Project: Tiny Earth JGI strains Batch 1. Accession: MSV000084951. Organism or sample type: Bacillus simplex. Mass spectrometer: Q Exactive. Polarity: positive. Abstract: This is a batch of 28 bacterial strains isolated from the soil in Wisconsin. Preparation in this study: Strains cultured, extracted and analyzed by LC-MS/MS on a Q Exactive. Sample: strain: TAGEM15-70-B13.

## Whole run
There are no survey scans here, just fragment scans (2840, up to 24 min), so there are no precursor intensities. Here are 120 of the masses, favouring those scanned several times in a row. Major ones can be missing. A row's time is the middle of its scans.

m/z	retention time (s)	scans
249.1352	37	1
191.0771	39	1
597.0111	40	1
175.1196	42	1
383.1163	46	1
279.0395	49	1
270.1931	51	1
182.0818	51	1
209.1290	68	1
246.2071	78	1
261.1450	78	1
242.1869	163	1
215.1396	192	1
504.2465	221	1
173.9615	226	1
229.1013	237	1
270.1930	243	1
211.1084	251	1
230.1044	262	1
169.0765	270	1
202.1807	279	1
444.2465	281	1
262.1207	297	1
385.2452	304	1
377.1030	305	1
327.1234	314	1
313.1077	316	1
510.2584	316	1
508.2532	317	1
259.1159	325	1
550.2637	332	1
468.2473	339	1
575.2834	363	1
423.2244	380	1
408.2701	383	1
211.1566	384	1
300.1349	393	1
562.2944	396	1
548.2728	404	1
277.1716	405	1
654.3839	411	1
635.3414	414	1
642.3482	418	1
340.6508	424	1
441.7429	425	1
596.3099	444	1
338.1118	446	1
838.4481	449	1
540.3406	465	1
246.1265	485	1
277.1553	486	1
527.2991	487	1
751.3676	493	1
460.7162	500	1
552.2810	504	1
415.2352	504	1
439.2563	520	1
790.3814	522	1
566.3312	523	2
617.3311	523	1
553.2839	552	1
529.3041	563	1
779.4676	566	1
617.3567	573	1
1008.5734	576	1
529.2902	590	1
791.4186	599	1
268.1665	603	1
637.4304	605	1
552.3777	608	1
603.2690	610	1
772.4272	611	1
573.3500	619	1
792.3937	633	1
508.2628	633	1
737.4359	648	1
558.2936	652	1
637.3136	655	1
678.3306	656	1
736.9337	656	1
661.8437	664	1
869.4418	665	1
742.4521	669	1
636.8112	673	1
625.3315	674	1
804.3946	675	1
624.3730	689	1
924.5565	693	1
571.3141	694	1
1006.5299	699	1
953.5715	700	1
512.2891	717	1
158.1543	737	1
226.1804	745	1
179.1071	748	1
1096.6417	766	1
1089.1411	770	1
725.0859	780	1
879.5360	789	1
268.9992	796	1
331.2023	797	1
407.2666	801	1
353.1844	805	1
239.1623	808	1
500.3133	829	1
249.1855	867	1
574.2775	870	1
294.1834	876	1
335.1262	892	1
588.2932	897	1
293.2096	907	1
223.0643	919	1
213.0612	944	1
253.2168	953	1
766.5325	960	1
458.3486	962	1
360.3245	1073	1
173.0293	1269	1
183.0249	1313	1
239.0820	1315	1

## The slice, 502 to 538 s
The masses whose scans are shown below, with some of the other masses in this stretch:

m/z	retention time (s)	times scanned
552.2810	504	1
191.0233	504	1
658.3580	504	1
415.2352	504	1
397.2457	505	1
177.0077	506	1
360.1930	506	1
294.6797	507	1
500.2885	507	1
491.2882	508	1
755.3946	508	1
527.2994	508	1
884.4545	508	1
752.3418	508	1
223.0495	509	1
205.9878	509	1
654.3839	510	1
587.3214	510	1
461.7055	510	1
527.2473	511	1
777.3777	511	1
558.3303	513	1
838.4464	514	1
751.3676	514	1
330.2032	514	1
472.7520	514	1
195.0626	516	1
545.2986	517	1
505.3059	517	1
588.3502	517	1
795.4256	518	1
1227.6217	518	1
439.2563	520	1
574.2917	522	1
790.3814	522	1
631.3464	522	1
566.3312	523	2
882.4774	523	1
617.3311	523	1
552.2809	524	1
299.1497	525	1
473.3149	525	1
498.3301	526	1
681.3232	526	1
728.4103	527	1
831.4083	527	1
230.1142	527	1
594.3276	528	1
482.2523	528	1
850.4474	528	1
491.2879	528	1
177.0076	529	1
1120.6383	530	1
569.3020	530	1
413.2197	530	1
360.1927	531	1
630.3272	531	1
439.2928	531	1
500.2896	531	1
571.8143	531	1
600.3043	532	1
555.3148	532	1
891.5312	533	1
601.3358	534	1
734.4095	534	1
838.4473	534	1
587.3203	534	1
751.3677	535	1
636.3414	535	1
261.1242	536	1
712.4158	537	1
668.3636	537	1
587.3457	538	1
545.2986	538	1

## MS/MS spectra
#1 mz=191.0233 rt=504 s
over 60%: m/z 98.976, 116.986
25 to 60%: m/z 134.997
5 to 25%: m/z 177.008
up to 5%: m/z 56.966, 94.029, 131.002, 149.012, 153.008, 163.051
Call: Probably not a sample metabolite as such: calcium adduct ion, CaC5H11O5+. Estimated probability 0.88.

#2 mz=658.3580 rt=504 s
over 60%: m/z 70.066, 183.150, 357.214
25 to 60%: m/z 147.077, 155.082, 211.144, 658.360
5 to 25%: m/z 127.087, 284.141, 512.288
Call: Likely formula C32H47N7O8 ([M+H]+, ion C32H48N7O8+). Estimated probability 0.78. Likely class: Polypeptides.
Assigned peaks:
70.066 = C4H8N+
127.087 = C6H11N2O+
147.077 = C5H11N2O3+
155.082 = C7H11N2O2+
183.150 = C10H19N2O+
211.144 = C11H19N2O2+
284.141 = C16H18N3O2+
512.288 = C27H38N5O5+
658.360 = precursor

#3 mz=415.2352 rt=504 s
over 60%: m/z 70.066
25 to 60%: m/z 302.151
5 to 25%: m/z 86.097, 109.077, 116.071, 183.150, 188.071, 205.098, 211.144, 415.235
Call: Likely formula C22H30N4O4 ([M+H]+, ion C22H31N4O4+). Estimated probability 0.98. Likely class: Carboxylic acids and derivatives.
Candidates for C22H30N4O4 [M+H]+, with the chance of each:
17% CC(C)CC(N)C(=O)N1CCCC1C(=O)NC(Cc1c[nH]c2ccccc12)C(=O)O
6% CCC(C)C(N)C(=O)N1CCCC1C(=O)NC(Cc1c[nH]c2ccccc12)C(=O)O
77% other
Assigned peaks:
70.066 = C4H8N+
86.097 = C5H12N+
109.077 = C6H9N2+
116.071 = C5H10NO2+
183.150 = C10H19N2O+
188.071 = C11H10NO2+
205.098 = C11H13N2O2+
211.144 = C11H19N2O2+
302.151 = C16H20N3O3+
415.235 = precursor

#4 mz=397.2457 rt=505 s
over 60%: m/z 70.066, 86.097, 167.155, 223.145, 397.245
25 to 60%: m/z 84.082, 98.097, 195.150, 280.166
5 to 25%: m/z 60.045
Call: Tentative composition C19H33N4O5+. Estimated probability 0.51.
Assigned peaks:
60.045 = C2H6NO+
70.066 = C4H8N+
84.082 = C5H10N+
86.097 = C5H12N+
98.097 = C6H12N+
167.155 = C10H19N2+
195.150 = C11H19N2O+
223.145 = C12H19N2O2+
280.166 = C14H22N3O3+
397.245 = precursor

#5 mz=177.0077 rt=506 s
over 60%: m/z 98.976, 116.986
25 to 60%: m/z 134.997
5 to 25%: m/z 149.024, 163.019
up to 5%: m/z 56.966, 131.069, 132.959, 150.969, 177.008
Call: Probably not a sample metabolite as such: calcium adduct ion, CaC4H9O5+. Estimated probability 0.91.

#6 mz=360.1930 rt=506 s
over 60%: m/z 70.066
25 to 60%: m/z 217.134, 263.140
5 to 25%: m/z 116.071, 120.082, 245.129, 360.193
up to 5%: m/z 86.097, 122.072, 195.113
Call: Tentatively Pro-Phe-Pro, O=C(NC(Cc1ccccc1)C(=O)N1CCCC1C(=O)O)C1CCCN1 or a related isomer (C19H25N3O4, [M+H]+). Estimated probability 0.52. Likely class: Polypeptides.
Candidates for C19H25N3O4 [M+H]+, with the chance of each:
44% Pro-Phe-Pro, O=C(NC(Cc1ccccc1)C(=O)N1CCCC1C(=O)O)C1CCCN1
5% Phe-Pro-Pro, NC(Cc1ccccc1)C(=O)N1CCCC1C(=O)N1CCCC1C(=O)O
51% other
Assigned peaks:
70.066 = C4H8N+
86.097 = C5H12N+
116.071 = C5H10NO2+
120.082 = C8H10N+
217.134 = C13H17N2O+
245.129 = C14H17N2O2+
263.140 = C14H19N2O3+
360.193 = precursor

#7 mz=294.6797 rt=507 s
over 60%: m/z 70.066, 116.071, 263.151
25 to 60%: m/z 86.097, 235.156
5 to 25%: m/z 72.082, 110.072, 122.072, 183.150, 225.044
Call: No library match. No confident formula. Small ions: 86.097 C5H12N+. Possible markers: 86.097 (leucine or isoleucine immonium).

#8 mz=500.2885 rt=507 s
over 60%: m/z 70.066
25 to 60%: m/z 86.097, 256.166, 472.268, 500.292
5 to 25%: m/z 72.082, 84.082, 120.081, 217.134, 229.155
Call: Tentative composition C26H38N5O5+. This ion alone may not settle the call. Estimated probability 0.67.
Assigned peaks:
70.066 = C4H8N+
72.082 = C4H10N+
84.082 = C5H10N+
86.097 = C5H12N+
120.081 = C8H10N+
217.134 = C13H17N2O+
229.155 = C11H21N2O3+
256.166 = C12H22N3O3+
500.292 = precursor

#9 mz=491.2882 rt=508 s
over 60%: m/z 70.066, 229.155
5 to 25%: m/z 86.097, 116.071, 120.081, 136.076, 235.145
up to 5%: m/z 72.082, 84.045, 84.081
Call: Tentative composition C25H39N4O6+. Estimated probability 0.89.
Assigned peaks:
70.066 = C4H8N+
72.082 = C4H10N+
84.081 = C5H10N+
86.097 = C5H12N+
116.071 = C5H10NO2+
120.081 = C8H10N+
136.076 = C8H10NO+
229.155 = C11H21N2O3+
235.145 = C13H19N2O2+

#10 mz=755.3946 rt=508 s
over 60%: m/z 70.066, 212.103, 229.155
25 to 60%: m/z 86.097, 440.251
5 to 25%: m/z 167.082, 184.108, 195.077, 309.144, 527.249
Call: Likely formula C33H54N8O12 ([M+H]+, ion C33H55N8O12+). Estimated probability 0.87.
Assigned peaks:
70.066 = C4H8N+
86.097 = C5H12N+
167.082 = C8H11N2O2+
184.108 = C8H14N3O2+
195.077 = C9H11N2O3+
212.103 = C9H14N3O3+
229.155 = C11H21N2O3+
309.144 = C11H17N8O3+
527.249 = C22H35N6O9+

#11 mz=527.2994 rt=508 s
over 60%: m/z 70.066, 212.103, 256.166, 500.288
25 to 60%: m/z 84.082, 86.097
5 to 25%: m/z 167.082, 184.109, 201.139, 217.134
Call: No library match. No confident formula. Precursor loses HCN to 500.288. Small ions: 167.082 C8H11N2O2+, 86.097 C5H12N+, 84.082 C5H10N+. Possible markers: 86.097 (leucine or isoleucine immonium), 84.082 (lysine or pipecolate immonium).

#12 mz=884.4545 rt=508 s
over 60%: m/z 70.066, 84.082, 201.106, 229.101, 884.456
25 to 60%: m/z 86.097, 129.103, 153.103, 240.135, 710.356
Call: Tentative composition C42H62N9O12+. This ion alone may not settle the call. Estimated probability 0.56.
Assigned peaks:
70.066 = C4H8N+
84.082 = C5H10N+
86.097 = C5H12N+
129.103 = C6H13N2O+
153.103 = C8H13N2O+
240.135 = C11H18N3O3+
884.456 = precursor

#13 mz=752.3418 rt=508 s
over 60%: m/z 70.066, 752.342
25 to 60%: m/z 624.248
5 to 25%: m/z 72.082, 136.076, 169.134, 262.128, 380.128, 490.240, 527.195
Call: Tentative composition C35H51N7NaO8S+. This ion alone may not settle the call. Estimated probability 0.73.
Assigned peaks:
70.066 = C4H8N+
72.082 = C4H10N+
136.076 = C8H10NO+
169.134 = C9H17N2O+
624.248 = C29H39N5NaO7S+
752.342 = precursor

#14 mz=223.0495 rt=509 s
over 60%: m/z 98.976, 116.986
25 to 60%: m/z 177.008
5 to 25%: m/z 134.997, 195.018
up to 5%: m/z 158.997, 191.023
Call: Probably not a sample metabolite as such: calcium adduct ion, CaC6H15O6+. Estimated probability 0.97.

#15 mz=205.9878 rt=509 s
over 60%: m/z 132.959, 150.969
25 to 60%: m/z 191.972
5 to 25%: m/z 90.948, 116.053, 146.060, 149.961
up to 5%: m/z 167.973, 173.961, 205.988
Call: Likely inorganic or metal-containing ion. Estimated probability 0.80.

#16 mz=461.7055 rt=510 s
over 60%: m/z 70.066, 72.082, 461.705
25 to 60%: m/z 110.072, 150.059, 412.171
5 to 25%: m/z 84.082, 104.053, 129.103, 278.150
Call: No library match. No confident formula. Small ions: 129.103 C6H13N2O+, 110.072 C5H8N3+, 84.082 C5H10N+. Possible markers: 110.072 (histidine immonium), 84.082 (lysine or pipecolate immonium).

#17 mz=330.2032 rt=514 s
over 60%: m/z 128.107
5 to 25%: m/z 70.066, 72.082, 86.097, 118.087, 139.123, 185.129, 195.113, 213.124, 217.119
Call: Likely formula C15H27N3O5 ([M+H]+, ion C15H28N3O5+). Estimated probability 0.85. Likely class: Carboxylic acids and derivatives.
Assigned peaks:
70.066 = C4H8N+
72.082 = C4H10N+
86.097 = C5H12N+
118.087 = C5H12NO2+
128.107 = C7H14NO+
139.123 = C8H15N2+
185.129 = C9H17N2O2+
195.113 = C10H15N2O2+
213.124 = C10H17N2O3+
217.119 = C9H17N2O4+

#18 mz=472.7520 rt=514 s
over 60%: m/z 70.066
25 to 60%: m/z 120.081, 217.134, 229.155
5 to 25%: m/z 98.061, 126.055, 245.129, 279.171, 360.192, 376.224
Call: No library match. No confident formula. Small ions: 126.055 C6H8NO2+, 120.081 C8H10N+, 98.061 C5H8NO+, 70.066 C4H8N+. Possible markers: 120.081 (phenylalanine immonium), 70.066 (proline immonium).

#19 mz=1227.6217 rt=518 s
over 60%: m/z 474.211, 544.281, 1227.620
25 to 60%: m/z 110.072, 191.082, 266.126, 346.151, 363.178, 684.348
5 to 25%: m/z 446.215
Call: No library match. No confident formula. Small ions: 110.072 C5H8N3+. Possible markers: 110.072 (histidine immonium).

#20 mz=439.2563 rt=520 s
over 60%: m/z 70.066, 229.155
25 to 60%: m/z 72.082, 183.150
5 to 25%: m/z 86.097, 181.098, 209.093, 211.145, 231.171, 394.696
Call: Likely formula C21H34N4O6 ([M+H]+, ion C21H35N4O6+). Estimated probability 0.96.
Assigned peaks:
70.066 = C4H8N+
72.082 = C4H10N+
86.097 = C5H12N+
181.098 = C9H13N2O2+
183.150 = C10H19N2O+
209.093 = C10H13N2O3+
211.145 = C11H19N2O2+
229.155 = C11H21N2O3+
231.171 = C11H23N2O3+

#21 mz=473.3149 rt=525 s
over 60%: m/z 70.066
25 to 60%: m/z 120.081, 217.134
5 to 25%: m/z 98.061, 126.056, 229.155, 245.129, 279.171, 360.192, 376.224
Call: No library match. No confident formula. Small ions: 126.056 C6H8NO2+, 120.081 C8H10N+, 98.061 C5H8NO+. Possible markers: 120.081 (phenylalanine immonium).

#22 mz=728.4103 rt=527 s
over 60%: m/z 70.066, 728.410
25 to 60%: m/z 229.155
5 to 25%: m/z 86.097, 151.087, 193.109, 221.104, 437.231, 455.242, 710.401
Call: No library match. No confident formula. Precursor loses H2O to 710.401. Small ions: 151.087 C8H11N2O+, 86.097 C5H12N+.

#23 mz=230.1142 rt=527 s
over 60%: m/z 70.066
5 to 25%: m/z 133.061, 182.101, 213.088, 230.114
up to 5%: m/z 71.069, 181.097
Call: Tentatively prolylasparagine, NC(=O)CC(NC(=O)C1CCCN1)C(=O)O or a related isomer (C9H15N3O4, [M+H]+). Estimated probability 0.69. Likely class: Peptidomimetics.
Assigned peaks:
70.066 = C4H8N+
133.061 = C4H9N2O3+
213.088 = C9H13N2O4+
230.114 = precursor

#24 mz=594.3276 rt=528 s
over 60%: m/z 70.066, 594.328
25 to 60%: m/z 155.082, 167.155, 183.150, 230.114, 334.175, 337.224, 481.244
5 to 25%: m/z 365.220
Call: Tentative composition C30H45N5NaO6+. Estimated probability 0.56.
Assigned peaks:
70.066 = C4H8N+
155.082 = C7H11N2O2+
167.155 = C10H19N2+
183.150 = C10H19N2O+
230.114 = C9H16N3O4+
334.175 = C15H25N3NaO4+
337.224 = C17H29N4O3+
365.220 = C18H29N4O4+
481.244 = C24H34N4NaO5+
594.328 = precursor

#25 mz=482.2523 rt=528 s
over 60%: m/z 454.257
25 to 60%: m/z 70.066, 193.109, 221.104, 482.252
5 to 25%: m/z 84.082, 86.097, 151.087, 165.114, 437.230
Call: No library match. No confident formula. Precursor loses CO to 454.257, CH3NO to 437.230. Small ions: 165.114 C8H13N4+, 151.087 C8H11N2O+, 86.097 C5H12N+, 84.082 C5H10N+.

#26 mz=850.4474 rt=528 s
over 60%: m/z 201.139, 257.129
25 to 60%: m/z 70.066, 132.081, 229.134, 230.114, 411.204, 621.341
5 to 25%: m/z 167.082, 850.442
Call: Tentative composition C42H60N9O10+. Estimated probability 0.51.
Assigned peaks:
70.066 = C4H8N+
132.081 = C9H10N+
167.082 = C8H11N2O2+
201.139 = C13H17N2+
229.134 = C14H17N2O+
230.114 = C9H16N3O4+
257.129 = C15H17N2O2+
850.442 = precursor

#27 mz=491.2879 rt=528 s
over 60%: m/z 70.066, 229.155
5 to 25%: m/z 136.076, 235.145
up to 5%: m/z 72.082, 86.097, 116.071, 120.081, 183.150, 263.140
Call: Tentative composition C25H39N4O6+. Estimated probability 0.89.
Assigned peaks:
70.066 = C4H8N+
136.076 = C8H10NO+
229.155 = C11H21N2O3+
235.145 = C13H19N2O2+

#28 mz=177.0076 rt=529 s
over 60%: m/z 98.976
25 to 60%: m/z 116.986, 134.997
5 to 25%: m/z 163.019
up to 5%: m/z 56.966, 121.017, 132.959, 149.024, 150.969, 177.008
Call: Probably not a sample metabolite as such: calcium adduct ion, CaC4H9O5+. Estimated probability 0.91.

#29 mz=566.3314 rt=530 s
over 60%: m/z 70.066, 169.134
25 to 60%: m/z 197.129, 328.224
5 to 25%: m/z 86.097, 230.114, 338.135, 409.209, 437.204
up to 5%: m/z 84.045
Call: Tentative composition C26H44N7O7+. Estimated probability 0.80.
Assigned peaks:
70.066 = C4H8N+
84.045 = C4H6NO+
86.097 = C5H12N+
169.134 = C9H17N2O+
197.129 = C10H17N2O2+
230.114 = C9H16N3O4+
328.224 = C16H30N3O4+
338.135 = C15H20N3O6+
409.209 = C19H29N4O6+
437.204 = C20H29N4O7+

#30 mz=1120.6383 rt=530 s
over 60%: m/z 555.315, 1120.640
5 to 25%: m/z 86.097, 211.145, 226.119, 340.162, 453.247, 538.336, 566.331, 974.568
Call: Tentative composition C51H86N13O15+. This ion alone may not settle the call.

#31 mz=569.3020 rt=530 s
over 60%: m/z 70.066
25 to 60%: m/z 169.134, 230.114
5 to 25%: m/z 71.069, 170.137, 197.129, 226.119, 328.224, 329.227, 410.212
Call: Tentative composition C26H42N5O9+. The selected precursor is its M+1 isotope peak. Estimated probability 0.61.

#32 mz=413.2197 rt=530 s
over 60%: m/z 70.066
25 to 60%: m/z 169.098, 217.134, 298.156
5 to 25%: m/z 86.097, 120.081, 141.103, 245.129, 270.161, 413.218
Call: Likely formula C22H28N4O4 ([M+H]+, ion C22H29N4O4+). Estimated probability 0.74.
Assigned peaks:
70.066 = C4H8N+
86.097 = C5H12N+
120.081 = C8H10N+
141.103 = C7H13N2O+
169.098 = C8H13N2O2+
217.134 = C13H17N2O+
245.129 = C14H17N2O2+
270.161 = C16H20N3O+
298.156 = C17H20N3O2+
413.218 = precursor

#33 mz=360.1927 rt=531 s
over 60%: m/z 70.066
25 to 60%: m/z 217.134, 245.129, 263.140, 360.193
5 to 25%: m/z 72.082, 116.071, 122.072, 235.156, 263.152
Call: Tentatively Pro-Pro-Phe, O=C(O)C(Cc1ccccc1)NC(=O)C1CCCN1C(=O)C1CCCN1 or a related isomer (C19H25N3O4, [M+H]+). Estimated probability 0.52. Likely class: Polypeptides.
Candidates for C19H25N3O4 [M+H]+, with the chance of each:
34% Pro-Pro-Phe, O=C(O)C(Cc1ccccc1)NC(=O)C1CCCN1C(=O)C1CCCN1
4% Pro-Phe-Pro, O=C(NC(Cc1ccccc1)C(=O)N1CCCC1C(=O)O)C1CCCN1
62% other
Assigned peaks:
70.066 = C4H8N+
72.082 = C4H10N+
116.071 = C5H10NO2+
122.072 = C6H8N3+
217.134 = C13H17N2O+
245.129 = C14H17N2O2+
263.140 = C14H19N2O3+
360.193 = precursor

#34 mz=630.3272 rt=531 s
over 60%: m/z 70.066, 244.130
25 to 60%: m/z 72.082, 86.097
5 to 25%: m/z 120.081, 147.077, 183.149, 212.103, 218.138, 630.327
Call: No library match. No confident formula. Small ions: 147.077 C5H11N2O3+, 120.081 C8H10N+, 86.097 C5H12N+. Possible markers: 86.097 (leucine or isoleucine immonium).

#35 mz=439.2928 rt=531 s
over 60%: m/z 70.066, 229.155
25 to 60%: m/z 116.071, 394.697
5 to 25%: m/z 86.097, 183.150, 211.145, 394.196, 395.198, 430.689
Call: Likely formula C22H38N4O5 ([M+H]+, ion C22H39N4O5+). Estimated probability 0.94. Likely class: Polypeptides.
Assigned peaks:
70.066 = C4H8N+
86.097 = C5H12N+
116.071 = C5H10NO2+
183.150 = C10H19N2O+
211.145 = C11H19N2O2+
229.155 = C11H21N2O3+

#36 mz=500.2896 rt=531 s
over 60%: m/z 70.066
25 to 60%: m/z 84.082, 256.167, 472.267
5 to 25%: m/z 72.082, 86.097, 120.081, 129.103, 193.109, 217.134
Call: Tentative composition C26H38N5O5+. This ion alone may not settle the call. Estimated probability 0.63.
Assigned peaks:
70.066 = C4H8N+
72.082 = C4H10N+
84.082 = C5H10N+
86.097 = C5H12N+
120.081 = C8H10N+
129.103 = C6H13N2O+
193.109 = C9H13N4O+
217.134 = C13H17N2O+
256.167 = C12H22N3O3+

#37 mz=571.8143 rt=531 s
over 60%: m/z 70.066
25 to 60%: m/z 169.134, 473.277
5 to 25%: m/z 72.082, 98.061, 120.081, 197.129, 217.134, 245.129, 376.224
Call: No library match. No confident formula. Small ions: 169.134 C9H17N2O+, 120.081 C8H10N+, 98.061 C5H8NO+.

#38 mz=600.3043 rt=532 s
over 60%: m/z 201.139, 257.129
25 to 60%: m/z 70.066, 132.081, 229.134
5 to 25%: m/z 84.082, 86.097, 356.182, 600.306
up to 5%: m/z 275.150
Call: Likely formula C30H41N5O8 ([M+H]+, ion C30H42N5O8+). Estimated probability 0.74.
Assigned peaks:
70.066 = C4H8N+
84.082 = C5H10N+
86.097 = C5H12N+
132.081 = C9H10N+
201.139 = C13H17N2+
229.134 = C14H17N2O+
257.129 = C15H17N2O2+
356.182 = C16H26N3O6+
600.306 = precursor

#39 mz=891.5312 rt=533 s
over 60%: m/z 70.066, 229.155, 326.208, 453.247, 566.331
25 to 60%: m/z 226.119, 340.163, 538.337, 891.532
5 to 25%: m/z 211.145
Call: Likely formula C42H70N10O11 ([M+H]+, ion C42H71N10O11+). Estimated probability 0.79.
Assigned peaks:
70.066 = C4H8N+
211.145 = C11H19N2O2+
226.119 = C10H16N3O3+
229.155 = C11H21N2O3+
326.208 = C16H28N3O4+
340.163 = C14H22N5O5+
891.532 = precursor

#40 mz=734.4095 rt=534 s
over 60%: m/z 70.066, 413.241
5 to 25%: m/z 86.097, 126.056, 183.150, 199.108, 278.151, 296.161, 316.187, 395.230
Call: Tentative composition C35H56N7O10+. Estimated probability 0.59.
Assigned peaks:
70.066 = C4H8N+
86.097 = C5H12N+
126.056 = C6H8NO2+
183.150 = C10H19N2O+
199.108 = C9H15N2O3+
278.151 = C14H20N3O3+
296.161 = C14H22N3O4+
316.187 = C14H26N3O5+

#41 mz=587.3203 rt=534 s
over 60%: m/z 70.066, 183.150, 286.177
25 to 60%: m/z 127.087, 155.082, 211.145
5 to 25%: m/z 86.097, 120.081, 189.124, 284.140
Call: Likely formula C29H42N6O7 ([M+H]+, ion C29H43N6O7+). Estimated probability 0.99. Likely class: Polypeptides.
Candidates for C29H42N6O7 [M+H]+, with the chance of each:
18% CC(C)CC(NC(=O)C1CCCN1C(=O)C(Cc1ccccc1)NC(=O)C1CCCN1C(=O)CN)C(=O)NCC(=O)O (in silico)
82% other
Assigned peaks:
70.066 = C4H8N+
86.097 = C5H12N+
120.081 = C8H10N+
127.087 = C6H11N2O+
155.082 = C7H11N2O2+
183.150 = C10H19N2O+
189.124 = C8H17N2O3+
211.145 = C11H19N2O2+
284.140 = C16H18N3O2+
286.177 = C13H24N3O4+

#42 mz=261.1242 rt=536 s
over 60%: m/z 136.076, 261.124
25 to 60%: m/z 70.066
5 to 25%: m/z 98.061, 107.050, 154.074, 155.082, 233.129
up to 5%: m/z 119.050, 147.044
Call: C14H16N2O3, seen as [M+H]+. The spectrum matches cyclo(tyrosyl-prolyl), O=C1C(Cc2ccc(O)cc2)N=C(O)C2CCCN12 (MSI level 2). Compound class: Organic acids and derivatives / Carboxylic acids and derivatives.
Assigned peaks:
70.066 = C4H8N+ pyrrolinium (proline/pyrrolidine immonium)
98.061 = C5H8NO+
107.050 = C7H7O+ hydroxybenzyl
119.050 = C8H7O+
136.076 = C8H10NO+ tyrosine immonium
147.044 = C9H7O2+
155.082 = C7H11N2O2+ from *C1N=C(O)C2CCCN2C1=O
233.129 = C13H17N2O2+
261.124 = precursor

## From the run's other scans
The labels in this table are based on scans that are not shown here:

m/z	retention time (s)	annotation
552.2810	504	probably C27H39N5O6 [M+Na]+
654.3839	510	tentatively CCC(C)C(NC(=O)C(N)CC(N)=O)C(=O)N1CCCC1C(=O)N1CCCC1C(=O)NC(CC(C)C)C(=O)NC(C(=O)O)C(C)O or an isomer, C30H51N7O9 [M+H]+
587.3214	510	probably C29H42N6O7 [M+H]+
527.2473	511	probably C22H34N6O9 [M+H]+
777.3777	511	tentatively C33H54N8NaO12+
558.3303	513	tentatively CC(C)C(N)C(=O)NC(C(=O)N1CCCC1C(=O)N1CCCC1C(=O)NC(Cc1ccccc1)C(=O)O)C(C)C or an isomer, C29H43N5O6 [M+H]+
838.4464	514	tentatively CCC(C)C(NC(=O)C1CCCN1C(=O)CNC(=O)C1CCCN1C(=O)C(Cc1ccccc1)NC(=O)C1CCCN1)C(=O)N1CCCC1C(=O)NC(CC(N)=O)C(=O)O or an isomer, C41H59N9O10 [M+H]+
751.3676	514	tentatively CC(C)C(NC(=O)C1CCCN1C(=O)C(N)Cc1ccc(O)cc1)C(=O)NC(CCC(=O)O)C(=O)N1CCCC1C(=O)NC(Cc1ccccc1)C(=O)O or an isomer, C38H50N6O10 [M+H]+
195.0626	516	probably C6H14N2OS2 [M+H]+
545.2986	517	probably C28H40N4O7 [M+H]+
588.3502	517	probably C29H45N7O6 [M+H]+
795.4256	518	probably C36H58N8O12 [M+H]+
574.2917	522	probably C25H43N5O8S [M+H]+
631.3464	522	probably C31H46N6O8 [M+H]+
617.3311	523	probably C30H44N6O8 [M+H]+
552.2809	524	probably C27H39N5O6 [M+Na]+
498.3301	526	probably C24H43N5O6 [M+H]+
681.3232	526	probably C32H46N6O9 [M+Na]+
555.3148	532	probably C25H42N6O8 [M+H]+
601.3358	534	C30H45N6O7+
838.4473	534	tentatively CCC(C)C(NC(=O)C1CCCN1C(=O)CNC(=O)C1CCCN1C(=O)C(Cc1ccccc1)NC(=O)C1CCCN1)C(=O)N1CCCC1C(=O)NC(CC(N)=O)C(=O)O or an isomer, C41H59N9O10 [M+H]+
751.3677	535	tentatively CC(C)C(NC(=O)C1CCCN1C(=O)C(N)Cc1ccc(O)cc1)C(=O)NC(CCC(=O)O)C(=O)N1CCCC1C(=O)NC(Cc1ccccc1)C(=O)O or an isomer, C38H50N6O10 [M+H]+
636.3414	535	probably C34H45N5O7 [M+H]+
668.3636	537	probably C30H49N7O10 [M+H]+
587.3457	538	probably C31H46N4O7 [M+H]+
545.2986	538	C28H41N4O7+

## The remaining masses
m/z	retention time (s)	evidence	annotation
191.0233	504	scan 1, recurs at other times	probably a calcium adduct ion (perhaps background, or a peak's tail)
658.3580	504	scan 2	probably C32H47N7O8 [M+H]+
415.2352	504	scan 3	probably C22H30N4O4 [M+H]+
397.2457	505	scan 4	tentatively C19H33N4O5+
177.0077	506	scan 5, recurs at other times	probably a calcium adduct ion (perhaps background, or a peak's tail)
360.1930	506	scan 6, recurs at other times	tentatively Pro-Phe-Pro or an isomer, C19H25N3O4 [M+H]+ (perhaps background, or a peak's tail)
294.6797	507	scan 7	unassigned
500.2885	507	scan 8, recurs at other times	tentatively C26H38N5O5+ (perhaps background, or a peak's tail)
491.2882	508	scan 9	tentatively C25H39N4O6+
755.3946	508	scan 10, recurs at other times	probably C33H54N8O12 [M+H]+ (perhaps background, or a peak's tail)
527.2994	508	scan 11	unassigned
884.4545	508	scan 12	tentatively C42H62N9O12+
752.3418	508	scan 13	tentatively C35H51N7NaO8S+
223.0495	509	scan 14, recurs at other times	probably a calcium adduct ion (perhaps background, or a peak's tail)
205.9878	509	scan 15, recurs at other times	probably an inorganic or metal-containing ion (perhaps background, or a peak's tail)
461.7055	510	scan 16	unassigned
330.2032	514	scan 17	probably C15H27N3O5 [M+H]+
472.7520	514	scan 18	unassigned
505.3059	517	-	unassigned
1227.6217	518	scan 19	unassigned
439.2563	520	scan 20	probably C21H34N4O6 [M+H]+
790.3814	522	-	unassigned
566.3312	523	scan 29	tentatively C26H44N7O7+
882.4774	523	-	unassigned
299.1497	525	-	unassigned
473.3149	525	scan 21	unassigned
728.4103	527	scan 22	unassigned
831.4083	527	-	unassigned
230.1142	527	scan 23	tentatively prolylasparagine or an isomer, C9H15N3O4 [M+H]+
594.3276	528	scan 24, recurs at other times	tentatively C30H45N5NaO6+ (perhaps background, or a peak's tail)
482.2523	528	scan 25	unassigned
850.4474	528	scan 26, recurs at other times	tentatively C42H60N9O10+ (perhaps background, or a peak's tail)
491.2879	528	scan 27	tentatively C25H39N4O6+
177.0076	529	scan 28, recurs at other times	probably a calcium adduct ion (perhaps background, or a peak's tail)
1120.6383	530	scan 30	tentatively C51H86N13O15+
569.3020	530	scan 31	perhaps an isotope peak of C26H42N5O9+
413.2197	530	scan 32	probably C22H28N4O4 [M+H]+
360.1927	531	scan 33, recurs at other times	tentatively Pro-Pro-Phe or an isomer, C19H25N3O4 [M+H]+ (perhaps background, or a peak's tail)
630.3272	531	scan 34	unassigned
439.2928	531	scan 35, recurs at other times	probably C22H38N4O5 [M+H]+ (perhaps background, or a peak's tail)
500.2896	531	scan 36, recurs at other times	tentatively C26H38N5O5+ (perhaps background, or a peak's tail)
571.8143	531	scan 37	unassigned
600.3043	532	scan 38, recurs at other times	probably C30H41N5O8 [M+H]+ (perhaps background, or a peak's tail)
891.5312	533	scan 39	probably C42H70N10O11 [M+H]+
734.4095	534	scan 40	tentatively C35H56N7O10+
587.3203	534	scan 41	probably C29H42N6O7 [M+H]+
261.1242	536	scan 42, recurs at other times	putatively cyclo(tyrosyl-prolyl), C14H16N2O3 [M+H]+ (perhaps background, or a peak's tail)
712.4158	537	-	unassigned